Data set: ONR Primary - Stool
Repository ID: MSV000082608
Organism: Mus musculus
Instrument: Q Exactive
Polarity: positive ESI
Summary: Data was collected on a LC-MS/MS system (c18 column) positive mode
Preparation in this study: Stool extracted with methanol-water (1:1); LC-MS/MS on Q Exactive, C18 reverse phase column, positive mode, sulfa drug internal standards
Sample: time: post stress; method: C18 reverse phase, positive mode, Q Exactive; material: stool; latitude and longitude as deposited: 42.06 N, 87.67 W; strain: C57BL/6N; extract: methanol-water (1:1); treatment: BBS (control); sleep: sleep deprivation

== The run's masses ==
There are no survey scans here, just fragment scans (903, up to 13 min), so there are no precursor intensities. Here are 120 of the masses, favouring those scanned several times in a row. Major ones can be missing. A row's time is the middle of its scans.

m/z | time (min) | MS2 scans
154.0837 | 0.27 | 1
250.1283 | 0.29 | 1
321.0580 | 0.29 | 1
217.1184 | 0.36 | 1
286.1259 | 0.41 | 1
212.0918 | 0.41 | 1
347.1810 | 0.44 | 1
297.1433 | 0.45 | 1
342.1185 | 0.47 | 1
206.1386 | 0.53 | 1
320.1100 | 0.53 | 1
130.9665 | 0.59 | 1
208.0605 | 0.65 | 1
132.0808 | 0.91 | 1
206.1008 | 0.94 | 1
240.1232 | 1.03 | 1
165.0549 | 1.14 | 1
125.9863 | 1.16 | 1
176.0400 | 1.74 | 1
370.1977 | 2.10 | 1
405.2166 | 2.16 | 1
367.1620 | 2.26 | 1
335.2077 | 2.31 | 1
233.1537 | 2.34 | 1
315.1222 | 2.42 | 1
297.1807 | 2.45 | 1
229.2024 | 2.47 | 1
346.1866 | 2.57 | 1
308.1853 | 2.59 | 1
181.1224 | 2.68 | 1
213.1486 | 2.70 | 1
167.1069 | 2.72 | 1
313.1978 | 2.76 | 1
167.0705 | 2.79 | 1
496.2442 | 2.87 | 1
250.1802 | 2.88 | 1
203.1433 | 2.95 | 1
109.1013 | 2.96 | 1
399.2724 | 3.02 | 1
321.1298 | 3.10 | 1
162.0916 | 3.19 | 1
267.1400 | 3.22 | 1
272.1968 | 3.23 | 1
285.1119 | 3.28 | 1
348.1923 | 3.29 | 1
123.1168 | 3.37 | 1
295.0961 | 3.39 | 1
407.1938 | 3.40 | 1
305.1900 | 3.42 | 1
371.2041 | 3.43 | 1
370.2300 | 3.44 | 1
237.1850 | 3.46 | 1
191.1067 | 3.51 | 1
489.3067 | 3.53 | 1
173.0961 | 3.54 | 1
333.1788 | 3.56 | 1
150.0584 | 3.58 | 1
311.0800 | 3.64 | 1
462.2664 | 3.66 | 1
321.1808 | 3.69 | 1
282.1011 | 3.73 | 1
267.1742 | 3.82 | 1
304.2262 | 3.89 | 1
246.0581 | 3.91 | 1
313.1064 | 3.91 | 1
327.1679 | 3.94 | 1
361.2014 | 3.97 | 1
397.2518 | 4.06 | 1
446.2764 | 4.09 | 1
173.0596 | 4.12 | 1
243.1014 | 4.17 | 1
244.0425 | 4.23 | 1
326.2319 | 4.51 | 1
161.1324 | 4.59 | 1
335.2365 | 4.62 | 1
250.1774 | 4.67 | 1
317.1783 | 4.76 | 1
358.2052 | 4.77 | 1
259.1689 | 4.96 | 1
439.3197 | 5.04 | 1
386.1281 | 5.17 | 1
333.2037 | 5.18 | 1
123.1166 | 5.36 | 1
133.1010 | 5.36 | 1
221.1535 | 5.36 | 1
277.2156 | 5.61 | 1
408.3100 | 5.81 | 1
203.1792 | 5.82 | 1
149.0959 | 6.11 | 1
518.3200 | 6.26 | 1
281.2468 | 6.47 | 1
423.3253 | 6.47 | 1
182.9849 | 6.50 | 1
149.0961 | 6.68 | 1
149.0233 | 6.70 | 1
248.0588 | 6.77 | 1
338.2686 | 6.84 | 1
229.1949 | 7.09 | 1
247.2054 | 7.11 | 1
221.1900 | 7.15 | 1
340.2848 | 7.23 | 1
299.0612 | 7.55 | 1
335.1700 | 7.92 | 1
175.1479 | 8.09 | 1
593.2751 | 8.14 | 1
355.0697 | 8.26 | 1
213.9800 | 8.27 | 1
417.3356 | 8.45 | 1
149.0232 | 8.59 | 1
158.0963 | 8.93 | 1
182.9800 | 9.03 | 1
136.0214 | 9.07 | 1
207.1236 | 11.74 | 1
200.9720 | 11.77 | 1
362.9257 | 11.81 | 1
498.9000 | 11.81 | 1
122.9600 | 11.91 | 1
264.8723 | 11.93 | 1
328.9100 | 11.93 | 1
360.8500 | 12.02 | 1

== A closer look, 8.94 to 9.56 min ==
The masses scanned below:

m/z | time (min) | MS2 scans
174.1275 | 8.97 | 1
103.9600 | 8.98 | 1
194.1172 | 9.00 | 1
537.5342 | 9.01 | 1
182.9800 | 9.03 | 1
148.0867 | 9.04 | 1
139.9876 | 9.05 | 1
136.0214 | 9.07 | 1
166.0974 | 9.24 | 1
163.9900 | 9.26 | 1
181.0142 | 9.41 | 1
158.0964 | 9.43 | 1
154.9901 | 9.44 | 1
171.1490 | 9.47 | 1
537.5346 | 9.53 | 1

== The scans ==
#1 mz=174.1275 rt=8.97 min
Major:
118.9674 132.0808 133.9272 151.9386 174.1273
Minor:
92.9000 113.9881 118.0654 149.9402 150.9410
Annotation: Composition C12H16N+; not identified further. This scan alone may not settle the call.

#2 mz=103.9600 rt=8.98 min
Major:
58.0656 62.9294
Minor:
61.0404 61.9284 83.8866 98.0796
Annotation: Reads as inorganic or metal-containing ion. Estimated probability 0.80.

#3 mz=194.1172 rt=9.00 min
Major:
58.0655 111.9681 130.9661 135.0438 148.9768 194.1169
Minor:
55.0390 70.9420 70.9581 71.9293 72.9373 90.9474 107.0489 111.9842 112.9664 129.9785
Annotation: [M]+ of C11H16NO2; best candidate, uncertain: (4-carboxyphenyl)methyl-trimethylazanium, C[N+](C)(C)Cc1ccc(C(=O)O)cc1.

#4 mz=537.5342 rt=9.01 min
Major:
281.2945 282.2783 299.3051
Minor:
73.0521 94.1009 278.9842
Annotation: Likely N-[2-(hexadecanoylamino)ethyl]hexadecanamide, CCCCCCCCCCCCCCCC(=O)NCCNC(=O)CCCCCCCCCCCCCCC or a close isomer (C34H68N2O2, [M+H]+). Estimated probability 0.72. Likely class: Fatty Acyls.
Annotated peaks: 281.2945 C18H37N2+; 282.2783 C18H36NO+; 299.3051 C18H39N2O+

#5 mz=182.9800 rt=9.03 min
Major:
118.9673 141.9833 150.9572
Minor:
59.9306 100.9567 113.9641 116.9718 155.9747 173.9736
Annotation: Reads as inorganic or metal-containing ion. Estimated probability 0.80.

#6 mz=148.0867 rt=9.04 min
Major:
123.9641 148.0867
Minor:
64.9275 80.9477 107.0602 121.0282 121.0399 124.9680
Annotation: Likely formula C8H9N3 ([M+H]+, ion C8H10N3+).

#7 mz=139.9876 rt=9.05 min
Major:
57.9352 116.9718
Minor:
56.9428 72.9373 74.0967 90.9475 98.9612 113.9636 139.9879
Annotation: Reads as inorganic or metal-containing ion. This scan alone may not settle the call. Estimated probability 0.78.

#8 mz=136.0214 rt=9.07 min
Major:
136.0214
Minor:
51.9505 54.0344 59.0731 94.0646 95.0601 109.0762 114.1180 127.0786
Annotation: Ion formula probably C7H6NS+. This scan alone may not settle the call.

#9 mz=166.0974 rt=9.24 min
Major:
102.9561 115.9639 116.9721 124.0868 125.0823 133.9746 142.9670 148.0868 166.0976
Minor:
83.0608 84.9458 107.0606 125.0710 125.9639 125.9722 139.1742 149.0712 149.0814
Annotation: Likely formula C8H11N3O ([M+H]+, ion C8H12N3O+). Some main peaks are unassigned, so the spectrum may be mixed.

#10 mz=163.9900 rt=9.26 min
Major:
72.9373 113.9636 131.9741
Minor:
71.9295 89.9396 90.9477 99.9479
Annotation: Reads as inorganic or metal-containing ion. Estimated probability 0.80.

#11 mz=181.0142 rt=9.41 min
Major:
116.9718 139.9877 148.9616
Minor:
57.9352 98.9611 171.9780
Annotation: Reads as inorganic or metal-containing ion. Estimated probability 0.80.

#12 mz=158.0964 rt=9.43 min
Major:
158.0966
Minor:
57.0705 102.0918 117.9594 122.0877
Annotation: Reads as inorganic or metal-containing ion. This scan alone may not settle the call. Estimated probability 0.78.

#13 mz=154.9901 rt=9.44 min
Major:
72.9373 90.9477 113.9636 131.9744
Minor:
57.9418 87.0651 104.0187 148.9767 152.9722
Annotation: Reads as inorganic or metal-containing ion. Estimated probability 0.80.

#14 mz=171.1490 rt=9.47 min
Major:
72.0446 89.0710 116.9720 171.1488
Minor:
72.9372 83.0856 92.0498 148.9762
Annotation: [M+H]+ of C9H18N2O; best candidate, uncertain: 3-Cyclohexyl-1,1-dimethylurea, CN(C)C(=O)NC1CCCCC1. Estimated probability 0.59.
Candidates for C9H18N2O [M+H]+, with the chance of each: 0.59 3-Cyclohexyl-1,1-dimethylurea, CN(C)C(=O)NC1CCCCC1; 0.41 none of these
Annotated peaks: 72.0446 C3H6NO+ loss of C6H13N; 83.0856 C6H11+ loss of C3H8N2O; 89.0710 C3H9N2O+ loss of C6H10; 92.0498 C6H6N+; 171.1488 C9H19N2O+ (precursor)

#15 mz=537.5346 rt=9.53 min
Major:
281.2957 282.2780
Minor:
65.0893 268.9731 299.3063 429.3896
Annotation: Likely N-[2-(hexadecanoylamino)ethyl]hexadecanamide, CCCCCCCCCCCCCCCC(=O)NCCNC(=O)CCCCCCCCCCCCCCC or a close isomer (C34H68N2O2, [M+H]+). Estimated probability 0.72. Likely class: Fatty Acyls.
Annotated peaks: 281.2957 C18H37N2+; 282.2780 C18H36NO+; 299.3063 C18H39N2O+

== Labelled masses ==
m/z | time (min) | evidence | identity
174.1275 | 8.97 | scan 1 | probably C12H16N+
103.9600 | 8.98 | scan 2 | probably an inorganic or metal-containing ion
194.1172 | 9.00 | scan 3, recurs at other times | tentatively (4-carboxyphenyl)methyl-trimethylazanium, C11H16NO2 [M]+, usually a lab contaminant (perhaps background, or a peak's tail)
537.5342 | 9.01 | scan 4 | likely N-[2-(hexadecanoylamino)ethyl]hexadecanamide or an isomer, C34H68N2O2 [M+H]+, usually a lab contaminant
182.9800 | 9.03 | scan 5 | probably an inorganic or metal-containing ion
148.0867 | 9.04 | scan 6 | probably C8H9N3 [M+H]+
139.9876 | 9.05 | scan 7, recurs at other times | probably an inorganic or metal-containing ion (perhaps background, or a peak's tail)
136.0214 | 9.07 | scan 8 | tentatively C7H6NS+
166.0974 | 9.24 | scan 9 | probably C8H11N3O [M+H]+ (the spectrum may be mixed)
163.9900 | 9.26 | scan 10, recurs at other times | probably an inorganic or metal-containing ion (perhaps background, or a peak's tail)
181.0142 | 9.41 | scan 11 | probably an inorganic or metal-containing ion
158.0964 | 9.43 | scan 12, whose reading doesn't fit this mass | unknown
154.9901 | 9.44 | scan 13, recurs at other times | probably an inorganic or metal-containing ion (perhaps background, or a peak's tail)
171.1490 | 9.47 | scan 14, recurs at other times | tentatively 3-Cyclohexyl-1,1-dimethylurea, C9H18N2O [M+H]+ (perhaps background, or a peak's tail)
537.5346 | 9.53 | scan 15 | likely N-[2-(hexadecanoylamino)ethyl]hexadecanamide or an isomer, C34H68N2O2 [M+H]+, usually a lab contaminant